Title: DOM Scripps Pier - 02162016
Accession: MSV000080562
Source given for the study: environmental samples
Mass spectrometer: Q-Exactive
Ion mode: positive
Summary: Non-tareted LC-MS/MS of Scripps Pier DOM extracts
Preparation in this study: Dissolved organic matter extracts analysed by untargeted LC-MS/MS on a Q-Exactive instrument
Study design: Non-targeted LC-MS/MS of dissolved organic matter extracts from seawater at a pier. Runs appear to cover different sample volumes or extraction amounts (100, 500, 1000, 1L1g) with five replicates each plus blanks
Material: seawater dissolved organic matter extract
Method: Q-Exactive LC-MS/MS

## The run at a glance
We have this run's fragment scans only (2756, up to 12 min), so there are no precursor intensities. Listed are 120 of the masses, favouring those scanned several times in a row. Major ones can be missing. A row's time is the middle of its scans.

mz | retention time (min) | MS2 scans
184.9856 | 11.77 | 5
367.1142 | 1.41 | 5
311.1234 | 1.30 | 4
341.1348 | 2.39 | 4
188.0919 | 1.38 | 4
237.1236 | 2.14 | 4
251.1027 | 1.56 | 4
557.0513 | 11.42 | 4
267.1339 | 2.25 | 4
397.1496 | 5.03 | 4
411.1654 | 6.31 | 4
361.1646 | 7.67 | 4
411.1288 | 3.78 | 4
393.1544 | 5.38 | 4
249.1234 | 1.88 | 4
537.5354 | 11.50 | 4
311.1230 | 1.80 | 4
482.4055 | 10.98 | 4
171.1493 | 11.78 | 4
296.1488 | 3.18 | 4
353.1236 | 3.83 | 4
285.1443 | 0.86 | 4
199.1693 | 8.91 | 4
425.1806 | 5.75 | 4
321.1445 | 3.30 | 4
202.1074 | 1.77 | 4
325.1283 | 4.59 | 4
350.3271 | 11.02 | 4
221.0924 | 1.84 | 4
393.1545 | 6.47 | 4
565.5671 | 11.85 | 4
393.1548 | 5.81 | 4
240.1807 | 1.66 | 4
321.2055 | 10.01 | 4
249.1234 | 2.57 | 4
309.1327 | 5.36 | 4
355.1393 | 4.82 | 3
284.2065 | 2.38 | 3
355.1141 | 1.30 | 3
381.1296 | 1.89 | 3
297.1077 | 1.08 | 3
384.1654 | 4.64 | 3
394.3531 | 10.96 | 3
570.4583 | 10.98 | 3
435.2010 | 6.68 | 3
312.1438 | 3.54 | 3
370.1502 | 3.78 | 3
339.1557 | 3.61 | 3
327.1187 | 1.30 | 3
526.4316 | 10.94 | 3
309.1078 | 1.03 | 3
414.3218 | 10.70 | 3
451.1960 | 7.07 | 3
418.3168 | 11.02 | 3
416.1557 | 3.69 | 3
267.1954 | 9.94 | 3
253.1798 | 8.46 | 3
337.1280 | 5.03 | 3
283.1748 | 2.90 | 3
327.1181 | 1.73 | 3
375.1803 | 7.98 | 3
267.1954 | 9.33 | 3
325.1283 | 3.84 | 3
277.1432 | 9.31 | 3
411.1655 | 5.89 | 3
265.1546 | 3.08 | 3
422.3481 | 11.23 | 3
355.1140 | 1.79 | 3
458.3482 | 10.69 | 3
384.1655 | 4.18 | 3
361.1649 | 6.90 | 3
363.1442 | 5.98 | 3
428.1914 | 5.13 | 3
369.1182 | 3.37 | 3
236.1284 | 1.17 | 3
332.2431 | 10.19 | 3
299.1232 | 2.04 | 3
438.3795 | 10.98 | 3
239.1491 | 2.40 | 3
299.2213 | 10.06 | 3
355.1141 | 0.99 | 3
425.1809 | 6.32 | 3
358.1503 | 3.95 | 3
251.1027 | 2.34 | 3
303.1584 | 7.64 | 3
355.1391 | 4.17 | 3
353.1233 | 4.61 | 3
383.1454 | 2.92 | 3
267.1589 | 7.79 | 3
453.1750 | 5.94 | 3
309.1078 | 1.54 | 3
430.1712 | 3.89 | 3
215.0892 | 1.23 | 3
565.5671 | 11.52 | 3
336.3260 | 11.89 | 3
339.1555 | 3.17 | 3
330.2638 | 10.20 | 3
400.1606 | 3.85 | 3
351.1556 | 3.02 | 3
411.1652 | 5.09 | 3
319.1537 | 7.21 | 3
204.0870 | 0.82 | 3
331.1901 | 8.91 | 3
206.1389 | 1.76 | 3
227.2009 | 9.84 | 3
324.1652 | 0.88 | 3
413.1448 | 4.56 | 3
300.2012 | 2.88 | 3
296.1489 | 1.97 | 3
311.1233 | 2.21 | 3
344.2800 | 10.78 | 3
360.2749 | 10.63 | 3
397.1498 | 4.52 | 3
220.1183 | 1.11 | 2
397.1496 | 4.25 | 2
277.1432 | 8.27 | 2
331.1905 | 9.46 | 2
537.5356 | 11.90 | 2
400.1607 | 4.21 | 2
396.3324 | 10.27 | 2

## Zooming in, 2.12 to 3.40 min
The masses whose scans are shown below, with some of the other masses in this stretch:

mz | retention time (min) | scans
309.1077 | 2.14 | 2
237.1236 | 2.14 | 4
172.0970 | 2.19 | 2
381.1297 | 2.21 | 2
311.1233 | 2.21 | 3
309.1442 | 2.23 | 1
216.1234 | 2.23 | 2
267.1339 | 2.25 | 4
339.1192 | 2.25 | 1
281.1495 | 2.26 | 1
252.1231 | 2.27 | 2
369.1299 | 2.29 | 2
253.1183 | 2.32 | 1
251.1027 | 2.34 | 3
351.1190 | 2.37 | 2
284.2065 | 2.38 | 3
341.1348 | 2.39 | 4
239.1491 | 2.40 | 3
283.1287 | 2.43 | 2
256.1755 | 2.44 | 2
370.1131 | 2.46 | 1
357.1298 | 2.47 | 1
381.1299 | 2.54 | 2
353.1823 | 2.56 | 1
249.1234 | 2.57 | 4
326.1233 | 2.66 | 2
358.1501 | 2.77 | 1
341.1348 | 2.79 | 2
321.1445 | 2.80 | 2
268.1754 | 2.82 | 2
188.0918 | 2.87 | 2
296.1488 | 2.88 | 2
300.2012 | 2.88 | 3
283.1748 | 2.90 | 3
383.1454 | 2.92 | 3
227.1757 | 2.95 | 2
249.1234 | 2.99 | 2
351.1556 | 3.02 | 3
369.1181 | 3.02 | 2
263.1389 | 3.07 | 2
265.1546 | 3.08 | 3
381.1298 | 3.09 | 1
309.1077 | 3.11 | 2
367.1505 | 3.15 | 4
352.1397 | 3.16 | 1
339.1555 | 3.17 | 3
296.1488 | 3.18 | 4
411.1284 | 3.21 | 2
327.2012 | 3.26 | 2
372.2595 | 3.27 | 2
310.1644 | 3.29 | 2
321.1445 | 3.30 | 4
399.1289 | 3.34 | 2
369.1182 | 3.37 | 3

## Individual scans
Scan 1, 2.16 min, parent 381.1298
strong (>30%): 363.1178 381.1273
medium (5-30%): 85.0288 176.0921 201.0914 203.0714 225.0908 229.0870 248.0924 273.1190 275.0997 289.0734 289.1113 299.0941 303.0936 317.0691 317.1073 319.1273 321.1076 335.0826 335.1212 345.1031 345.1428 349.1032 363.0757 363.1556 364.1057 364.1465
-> Losses from the precursor: CH4O to 349.1032. Candidate ion formulas, none certain: C17H21N2O8+ 0.94. If right, neutral C17H20N2O8, [M+H]+. Under C17H21N2O8+: peaks explained: 363.1178 C17H19N2O7+, 349.1032 C16H17N2O7+, 321.1076 C15H17N2O6+, 248.0924 C13H14NO4+, 229.0870 C14H13O3+, 225.0908 C15H13O2+, 203.0714 C12H11O3+, 201.0914 C13H13O2+, 176.0921 C7H14NO4+, 85.0288 C4H5O2+. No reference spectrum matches.

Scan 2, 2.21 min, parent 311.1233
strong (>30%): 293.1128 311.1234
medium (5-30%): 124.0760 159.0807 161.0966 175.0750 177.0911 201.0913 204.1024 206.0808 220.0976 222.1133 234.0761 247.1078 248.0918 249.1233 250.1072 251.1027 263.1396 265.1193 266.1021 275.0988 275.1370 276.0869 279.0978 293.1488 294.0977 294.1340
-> C14H19N2O6+; most likely C14H18N2O6 as [M+H]+. No structure assigned. Confidence 0.85.
Assigned peaks: 124.0760 C7H10NO+; 159.0807 C11H11O+; 161.0966 C11H13O+; 175.0750 C11H11O2+; 177.0911 C11H13O2+; 201.0913 C13H13O2+; 204.1024 C12H14NO2+; 206.0808 C11H12NO3+; 220.0976 C12H14NO3+ (C2H5NO3 lost); 222.1133 C12H16NO3+ (C2H3NO3 lost); 234.0761 C12H12NO4+ (C2H7NO2 lost); 247.1078 C13H15N2O3+ (CH2O2 + H2O lost); 248.0918 C13H14NO4+ (CH5NO2 lost); 249.1233 C13H17N2O3+ (CH2O3 lost); 250.1072 C13H16NO4+ (CH3NO2 lost); 251.1027 C12H15N2O4+ (C2H4O2 lost); 265.1193 C13H17N2O4+ (CH2O2 lost); 266.1021 C13H16NO5+ (CH3NO lost); 276.0869 C14H14NO5+ (H2O + NH3 lost); 279.0978 C13H15N2O5+ (CH4O lost); 293.1128 C14H17N2O5+ (H2O lost); 294.0977 C14H16NO6+ (NH3 lost); 311.1234 C14H19N2O6+ (precursor)

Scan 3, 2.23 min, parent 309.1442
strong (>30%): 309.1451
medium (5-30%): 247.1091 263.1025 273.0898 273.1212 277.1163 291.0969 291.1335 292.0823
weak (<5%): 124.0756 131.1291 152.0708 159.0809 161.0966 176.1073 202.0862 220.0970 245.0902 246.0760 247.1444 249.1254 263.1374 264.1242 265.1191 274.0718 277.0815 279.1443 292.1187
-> Composition C15H21N2O5+; not identified further. A better scan would help confirm this. Confidence 0.95.
Assigned peaks: 124.0756 C7H10NO+; 152.0708 C8H10NO2+; 159.0809 C11H11O+; 161.0966 C11H13O+; 176.1073 C11H14NO+; 202.0862 C12H12NO2+; 220.0970 C12H14NO3+ (C3H7NO2 lost); 246.0760 C13H12NO4+; 247.1091 C13H15N2O3+ (C2H6O2 lost); 247.1444 C14H19N2O2+ (CH2O3 lost); 263.1025 C13H15N2O4+ (C2H6O lost); 264.1242 C14H18NO4+ (CH3NO lost); 265.1191 C13H17N2O4+ (C2H4O lost); 291.1335 C15H19N2O4+ (H2O lost); 292.1187 C15H18NO5+ (NH3 lost); 309.1451 C15H21N2O5+ (precursor)

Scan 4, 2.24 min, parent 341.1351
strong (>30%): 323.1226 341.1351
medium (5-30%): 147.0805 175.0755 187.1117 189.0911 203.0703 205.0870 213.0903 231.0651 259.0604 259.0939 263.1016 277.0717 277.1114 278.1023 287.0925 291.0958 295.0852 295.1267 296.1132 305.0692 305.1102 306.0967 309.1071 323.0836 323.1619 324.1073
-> Composition C15H21N2O7+; not identified further. A better scan would help confirm this.

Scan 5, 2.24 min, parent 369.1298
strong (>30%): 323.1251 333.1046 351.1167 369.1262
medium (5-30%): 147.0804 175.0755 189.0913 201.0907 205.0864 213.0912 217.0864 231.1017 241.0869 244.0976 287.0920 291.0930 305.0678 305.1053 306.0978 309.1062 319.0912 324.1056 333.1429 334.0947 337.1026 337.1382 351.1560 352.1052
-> Losses from the precursor: CH2O2 to 323.1251. No confident formula. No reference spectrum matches.

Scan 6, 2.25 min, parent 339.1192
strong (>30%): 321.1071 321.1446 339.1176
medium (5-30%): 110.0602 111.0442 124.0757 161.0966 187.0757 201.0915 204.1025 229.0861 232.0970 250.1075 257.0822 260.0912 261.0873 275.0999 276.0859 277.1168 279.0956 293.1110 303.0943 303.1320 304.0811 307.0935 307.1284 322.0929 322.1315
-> C15H19N2O7+; most likely C15H18N2O7 as [M+H]+. No structure assigned.

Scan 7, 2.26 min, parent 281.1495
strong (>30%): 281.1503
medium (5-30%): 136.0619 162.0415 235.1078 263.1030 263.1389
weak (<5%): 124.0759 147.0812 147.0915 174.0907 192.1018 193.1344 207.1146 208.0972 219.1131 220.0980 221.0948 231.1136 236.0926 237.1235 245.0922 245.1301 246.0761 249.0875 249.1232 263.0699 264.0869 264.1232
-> Tentative composition C14H21N2O4+.

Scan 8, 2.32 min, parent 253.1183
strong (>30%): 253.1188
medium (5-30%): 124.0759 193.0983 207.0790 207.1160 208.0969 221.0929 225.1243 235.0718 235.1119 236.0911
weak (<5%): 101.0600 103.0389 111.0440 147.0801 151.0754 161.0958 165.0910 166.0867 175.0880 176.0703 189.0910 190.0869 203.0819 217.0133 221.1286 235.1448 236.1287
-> Composition C12H17N2O4+; not identified further. Confidence 0.98.
Assigned peaks: 101.0600 C5H9O2+; 103.0389 C4H7O3+; 111.0440 C6H7O2+; 124.0759 C7H10NO+; 147.0801 C10H11O+; 151.0754 C9H11O2+; 161.0958 C11H13O+ (CH4N2O3 lost); 165.0910 C10H13O2+ (C2H4N2O2 lost); 166.0867 C9H12NO2+ (C3H5NO2 lost); 176.0703 C10H10NO2+ (C2H7NO2 lost); 190.0869 C11H12NO2+ (CH5NO2 lost); 193.0983 C10H13N2O2+ (C2H4O2 lost); 203.0819 C11H11N2O2+; 208.0969 C11H14NO3+ (CH3NO lost); 221.0929 C11H13N2O3+ (CH4O lost); 225.1243 C11H17N2O3+ (CO lost); 236.0911 C12H14NO4+ (NH3 lost); 253.1188 C12H17N2O4+ (precursor)

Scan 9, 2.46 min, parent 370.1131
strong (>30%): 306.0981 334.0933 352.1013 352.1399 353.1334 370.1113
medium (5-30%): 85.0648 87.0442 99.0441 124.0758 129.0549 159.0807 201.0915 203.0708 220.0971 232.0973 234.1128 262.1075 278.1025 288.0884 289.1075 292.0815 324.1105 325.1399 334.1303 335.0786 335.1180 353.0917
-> Tentative composition C16H20NO9+.

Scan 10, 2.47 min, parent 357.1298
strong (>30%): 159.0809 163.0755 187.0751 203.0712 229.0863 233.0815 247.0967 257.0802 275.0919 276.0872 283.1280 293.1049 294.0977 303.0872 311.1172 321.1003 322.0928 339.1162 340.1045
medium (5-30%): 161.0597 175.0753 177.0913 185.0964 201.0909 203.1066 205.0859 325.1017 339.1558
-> Tentative composition C15H21N2O8+. Confidence 0.57.
Assigned peaks: 159.0809 C11H11O+; 161.0597 C10H9O2+; 163.0755 C10H11O2+; 175.0753 C11H11O2+; 177.0913 C11H13O2+; 185.0964 C13H13O+; 187.0751 C12H11O2+; 201.0909 C13H13O2+; 203.0712 C12H11O3+; 203.1066 C13H15O2+; 205.0859 C12H13O3+; 229.0863 C14H13O3+; 233.0815 C13H13O4+; 247.0967 C14H15O4+; 276.0872 C14H14NO5+; 294.0977 C14H16NO6+ (CH5NO2 lost); 322.0928 C15H16NO7+ (H2O + NH3 lost); 340.1045 C15H18NO8+ (NH3 lost)

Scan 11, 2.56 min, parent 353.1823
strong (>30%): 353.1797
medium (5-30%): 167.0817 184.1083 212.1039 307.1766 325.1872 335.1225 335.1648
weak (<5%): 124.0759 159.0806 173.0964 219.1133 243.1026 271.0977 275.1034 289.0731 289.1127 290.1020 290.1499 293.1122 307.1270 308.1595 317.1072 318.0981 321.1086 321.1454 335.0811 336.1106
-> Losses from the precursor: CO to 325.1872, CH2O2 to 307.1766. Low-mass fragments fit 167.0817 C8H11N2O2+, 124.0759 C7H10NO+. No confident formula. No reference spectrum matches.

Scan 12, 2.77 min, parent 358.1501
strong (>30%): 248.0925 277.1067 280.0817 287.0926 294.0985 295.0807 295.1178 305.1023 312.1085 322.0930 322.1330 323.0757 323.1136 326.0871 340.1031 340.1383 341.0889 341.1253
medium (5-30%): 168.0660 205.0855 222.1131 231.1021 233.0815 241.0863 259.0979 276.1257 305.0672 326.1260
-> Losses from the precursor: H2O + NH3 to 323.1136, C2H6O to 312.1085. Low-mass fragments fit 168.0660 C8H10NO3+. No confident formula. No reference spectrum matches.

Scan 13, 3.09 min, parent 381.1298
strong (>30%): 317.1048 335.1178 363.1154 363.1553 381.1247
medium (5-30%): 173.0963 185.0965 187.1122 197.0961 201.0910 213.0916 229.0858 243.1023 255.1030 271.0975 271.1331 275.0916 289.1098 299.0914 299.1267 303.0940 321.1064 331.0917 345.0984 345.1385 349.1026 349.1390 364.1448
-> No confident formula. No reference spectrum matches.

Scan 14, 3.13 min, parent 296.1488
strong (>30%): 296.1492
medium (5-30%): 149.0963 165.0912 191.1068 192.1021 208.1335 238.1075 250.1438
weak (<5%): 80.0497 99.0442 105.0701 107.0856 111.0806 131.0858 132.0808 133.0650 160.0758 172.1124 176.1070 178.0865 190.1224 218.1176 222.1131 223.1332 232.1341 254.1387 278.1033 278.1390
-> C15H22NO5+; most likely C15H21NO5 as [M+H]+. No structure assigned. Confidence 0.89.
Assigned peaks: 80.0497 C5H6N+; 99.0442 C5H7O2+; 105.0701 C8H9+; 107.0856 C8H11+; 111.0806 C7H11O+; 131.0858 C10H11+; 132.0808 C9H10N+; 133.0650 C9H9O+; 149.0963 C10H13O+; 160.0758 C10H10NO+; 165.0912 C10H13O2+; 172.1124 C12H14N+; 176.1070 C11H14NO+; 178.0865 C10H12NO2+; 190.1224 C12H16NO+; 191.1068 C12H15O2+; 192.1021 C11H14NO2+; 208.1335 C12H18NO2+ (C3H4O3 lost); 218.1176 C13H16NO2+ (C2H6O3 lost); 222.1131 C12H16NO3+ (C3H6O2 lost); 223.1332 C13H19O3+ (C2H3NO2 lost); 232.1341 C14H18NO2+ (CH2O2 + H2O lost); 238.1075 C12H16NO4+ (C3H6O lost); 250.1438 C14H20NO3+ (CH2O2 lost); 254.1387 C13H20NO4+ (C2H2O lost); 278.1390 C15H20NO4+ (H2O lost); 296.1492 C15H22NO5+ (precursor)

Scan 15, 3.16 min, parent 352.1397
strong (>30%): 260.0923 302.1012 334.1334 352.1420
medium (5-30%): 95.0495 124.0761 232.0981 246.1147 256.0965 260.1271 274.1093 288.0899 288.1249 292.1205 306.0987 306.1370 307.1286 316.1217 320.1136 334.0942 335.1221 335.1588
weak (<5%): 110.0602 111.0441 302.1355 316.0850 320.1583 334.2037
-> C17H22NO7+; most likely C17H21NO7 as [M+H]+. No structure assigned.

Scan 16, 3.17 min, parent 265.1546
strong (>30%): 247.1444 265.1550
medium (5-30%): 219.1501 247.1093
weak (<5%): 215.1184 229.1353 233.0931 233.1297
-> Composition C14H21N2O3+; not identified further. Confidence 1.00.
Assigned peaks: 219.1501 C13H19N2O+ (CH2O2 lost); 233.1297 C13H17N2O2+ (CH4O lost); 247.1444 C14H19N2O2+ (H2O lost); 265.1550 C14H21N2O3+ (precursor)

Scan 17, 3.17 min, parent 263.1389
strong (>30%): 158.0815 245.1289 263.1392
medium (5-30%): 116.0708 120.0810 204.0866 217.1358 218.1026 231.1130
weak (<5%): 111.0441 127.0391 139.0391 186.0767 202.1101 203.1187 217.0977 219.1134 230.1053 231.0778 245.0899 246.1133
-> Composition C14H19N2O3+; not identified further. Confidence 1.00.
Assigned peaks: 116.0708 C5H10NO2+; 120.0810 C8H10N+; 127.0391 C6H7O3+; 139.0391 C7H7O3+; 158.0815 C7H12NO3+; 217.0977 C12H13N2O2+ (C2H6O lost); 231.1130 C13H15N2O2+ (CH4O lost); 245.1289 C14H17N2O2+ (H2O lost); 263.1392 C14H19N2O3+ (precursor)

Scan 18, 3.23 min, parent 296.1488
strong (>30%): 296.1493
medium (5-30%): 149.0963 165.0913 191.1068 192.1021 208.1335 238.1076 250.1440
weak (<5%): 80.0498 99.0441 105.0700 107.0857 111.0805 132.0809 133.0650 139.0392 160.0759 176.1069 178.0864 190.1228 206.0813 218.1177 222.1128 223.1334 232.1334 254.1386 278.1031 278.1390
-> Composition C15H22NO5+; not identified further. Confidence 1.00.
Assigned peaks: 80.0498 C5H6N+; 99.0441 C5H7O2+; 105.0700 C8H9+; 107.0857 C8H11+; 111.0805 C7H11O+; 132.0809 C9H10N+; 133.0650 C9H9O+; 139.0392 C7H7O3+; 149.0963 C10H13O+; 160.0759 C10H10NO+; 165.0913 C10H13O2+; 176.1069 C11H14NO+; 178.0864 C10H12NO2+; 190.1228 C12H16NO+; 191.1068 C12H15O2+; 192.1021 C11H14NO2+; 206.0813 C11H12NO3+ (C4H10O2 lost); 208.1335 C12H18NO2+ (C3H4O3 lost); 218.1177 C13H16NO2+ (C2H6O3 lost); 222.1128 C12H16NO3+ (C3H6O2 lost); 223.1334 C13H19O3+ (C2H3NO2 lost); 232.1334 C14H18NO2+ (CH2O2 + H2O lost); 238.1076 C12H16NO4+ (C3H6O lost); 250.1440 C14H20NO3+ (CH2O2 lost); 254.1386 C13H20NO4+ (C2H2O lost); 278.1390 C15H20NO4+ (H2O lost); 296.1493 C15H22NO5+ (precursor)

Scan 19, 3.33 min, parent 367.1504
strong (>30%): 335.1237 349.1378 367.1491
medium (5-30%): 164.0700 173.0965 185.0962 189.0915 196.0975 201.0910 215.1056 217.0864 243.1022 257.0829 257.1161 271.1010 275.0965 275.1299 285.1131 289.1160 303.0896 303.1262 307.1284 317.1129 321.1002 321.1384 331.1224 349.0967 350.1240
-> Composition C17H23N2O7+; not identified further. This ion alone may not settle the call. Confidence 0.93.
Assigned peaks: 164.0700 C9H10NO2+; 173.0965 C12H13O+; 185.0962 C13H13O+; 189.0915 C12H13O2+; 196.0975 C10H14NO3+; 201.0910 C13H13O2+; 217.0864 C13H13O3+; 243.1022 C15H15O3+; 289.1160 C12H19NO7+•; 307.1284 C15H19N2O5+ (C2H4O2 lost); 317.1129 C16H17N2O5+; 335.1237 C16H19N2O6+ (CH4O lost); 350.1240 C17H20NO7+ (NH3 lost); 367.1491 C17H23N2O7+ (precursor)

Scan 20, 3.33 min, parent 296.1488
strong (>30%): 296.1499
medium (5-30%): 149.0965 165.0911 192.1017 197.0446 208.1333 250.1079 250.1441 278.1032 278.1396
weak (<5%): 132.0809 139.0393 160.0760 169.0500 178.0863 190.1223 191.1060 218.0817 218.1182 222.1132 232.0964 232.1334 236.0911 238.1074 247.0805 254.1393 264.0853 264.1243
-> C15H22NO5+; most likely C15H21NO5 as [M+H]+. No structure assigned. Confidence 0.87.
Assigned peaks: 132.0809 C9H10N+; 139.0393 C7H7O3+; 149.0965 C10H13O+; 160.0760 C10H10NO+; 165.0911 C10H13O2+; 169.0500 C8H9O4+; 178.0863 C10H12NO2+; 190.1223 C12H16NO+; 191.1060 C12H15O2+; 192.1017 C11H14NO2+; 197.0446 C9H9O5+ (C6H13N lost); 208.1333 C12H18NO2+ (C3H4O3 lost); 218.0817 C12H12NO3+; 218.1182 C13H16NO2+ (C2H6O3 lost); 222.1132 C12H16NO3+ (C3H6O2 lost); 232.0964 C13H14NO3+; 232.1334 C14H18NO2+ (CH2O2 + H2O lost); 236.0911 C12H14NO4+ (C3H8O lost); 238.1074 C12H16NO4+ (C3H6O lost); 250.1079 C13H16NO4+ (C2H6O lost); 250.1441 C14H20NO3+ (CH2O2 lost); 254.1393 C13H20NO4+ (C2H2O lost); 264.1243 C14H18NO4+ (CH4O lost); 278.1396 C15H20NO4+ (H2O lost); 296.1499 C15H22NO5+ (precursor)

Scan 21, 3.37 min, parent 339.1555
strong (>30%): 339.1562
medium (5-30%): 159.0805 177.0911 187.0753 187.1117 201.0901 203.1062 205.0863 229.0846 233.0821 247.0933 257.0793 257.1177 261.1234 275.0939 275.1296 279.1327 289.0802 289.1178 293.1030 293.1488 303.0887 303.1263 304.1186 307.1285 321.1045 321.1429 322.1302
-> Composition C16H23N2O6+; not identified further. This ion alone may not settle the call. Confidence 0.97.
Assigned peaks: 159.0805 C11H11O+; 177.0911 C11H13O2+; 187.0753 C12H11O2+; 187.1117 C13H15O+; 203.1062 C13H15O2+; 205.0863 C12H13O3+; 233.0821 C13H13O4+; 247.0933 C9H15N2O6+ (C7H8 lost); 261.1234 C14H17N2O3+ (C2H6O3 lost); 289.1178 C15H17N2O4+; 293.1030 C15H17O6+ (CH6N2 lost); 293.1488 C15H21N2O4+ (CH2O2 lost); 304.1186 C16H18NO5+ (H2O + NH3 lost); 307.1285 C15H19N2O5+ (CH4O lost); 322.1302 C16H20NO6+ (NH3 lost); 339.1562 C16H23N2O6+ (precursor)

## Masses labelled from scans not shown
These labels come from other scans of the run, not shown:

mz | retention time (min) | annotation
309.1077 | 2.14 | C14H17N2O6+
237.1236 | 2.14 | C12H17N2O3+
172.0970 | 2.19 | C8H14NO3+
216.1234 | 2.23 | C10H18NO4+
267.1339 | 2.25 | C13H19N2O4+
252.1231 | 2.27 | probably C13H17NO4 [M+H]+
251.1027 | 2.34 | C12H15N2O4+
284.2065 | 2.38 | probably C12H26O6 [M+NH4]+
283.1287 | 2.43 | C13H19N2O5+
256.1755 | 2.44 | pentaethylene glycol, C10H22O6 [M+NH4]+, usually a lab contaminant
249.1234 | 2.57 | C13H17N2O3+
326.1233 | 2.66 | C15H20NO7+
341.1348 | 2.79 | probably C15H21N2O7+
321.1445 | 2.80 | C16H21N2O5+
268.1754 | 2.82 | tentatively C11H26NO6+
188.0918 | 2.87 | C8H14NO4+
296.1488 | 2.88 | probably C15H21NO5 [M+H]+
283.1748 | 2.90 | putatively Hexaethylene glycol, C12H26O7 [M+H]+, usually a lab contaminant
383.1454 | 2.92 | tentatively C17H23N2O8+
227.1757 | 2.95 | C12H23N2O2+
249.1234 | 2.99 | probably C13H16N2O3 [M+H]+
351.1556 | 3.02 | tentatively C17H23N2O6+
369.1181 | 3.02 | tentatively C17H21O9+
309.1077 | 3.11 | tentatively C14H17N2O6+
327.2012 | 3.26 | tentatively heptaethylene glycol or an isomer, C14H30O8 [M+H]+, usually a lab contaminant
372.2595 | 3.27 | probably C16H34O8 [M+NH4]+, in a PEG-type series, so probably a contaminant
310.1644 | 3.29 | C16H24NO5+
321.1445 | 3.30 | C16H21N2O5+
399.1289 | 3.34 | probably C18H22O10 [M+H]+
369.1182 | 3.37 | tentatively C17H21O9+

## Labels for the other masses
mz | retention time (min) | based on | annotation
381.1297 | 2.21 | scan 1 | unknown
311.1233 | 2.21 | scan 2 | probably C14H18N2O6 [M+H]+
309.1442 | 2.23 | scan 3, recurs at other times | probably C15H21N2O5+ (perhaps background, or a peak's tail)
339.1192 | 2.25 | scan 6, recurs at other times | probably C15H18N2O7 [M+H]+ (perhaps background, or a peak's tail)
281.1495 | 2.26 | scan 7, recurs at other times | tentatively C14H21N2O4+ (perhaps background, or a peak's tail)
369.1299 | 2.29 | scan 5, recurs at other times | unknown (perhaps background, or a peak's tail)
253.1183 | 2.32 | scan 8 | C12H17N2O4+
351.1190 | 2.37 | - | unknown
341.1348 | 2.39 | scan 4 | probably C15H21N2O7+
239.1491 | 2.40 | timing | probably [M+H]+ of the molecule that gives 256.1755 (pentaethylene glycol), usually a lab contaminant
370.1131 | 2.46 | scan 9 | tentatively C16H20NO9+
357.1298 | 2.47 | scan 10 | tentatively C15H21N2O8+
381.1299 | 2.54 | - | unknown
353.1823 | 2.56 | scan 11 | unknown
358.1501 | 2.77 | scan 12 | unknown
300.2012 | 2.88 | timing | probably [M+NH4]+ of the molecule that gives 283.1748 (putatively Hexaethylene glycol), usually a lab contaminant
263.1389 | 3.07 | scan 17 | C14H19N2O3+
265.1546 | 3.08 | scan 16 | C14H21N2O3+
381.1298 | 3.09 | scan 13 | unknown
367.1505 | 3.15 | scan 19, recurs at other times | probably C17H23N2O7+ (perhaps background, or a peak's tail)
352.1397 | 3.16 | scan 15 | probably C17H21NO7 [M+H]+
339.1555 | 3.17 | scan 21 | probably C16H23N2O6+
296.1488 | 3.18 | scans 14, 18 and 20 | probably C15H21NO5 [M+H]+
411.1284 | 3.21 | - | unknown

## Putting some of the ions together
- At 2.44 min, 2 masses probably come from one molecule, pentaethylene glycol (C10H22O6), usually a lab contaminant: 256.1755 [M+NH4]+ and 239.1491 [M+H]+.
- At 2.90 min, 2 masses probably come from one molecule, putatively Hexaethylene glycol (C12H26O7), usually a lab contaminant: 283.1748 [M+H]+ and 300.2012 [M+NH4]+.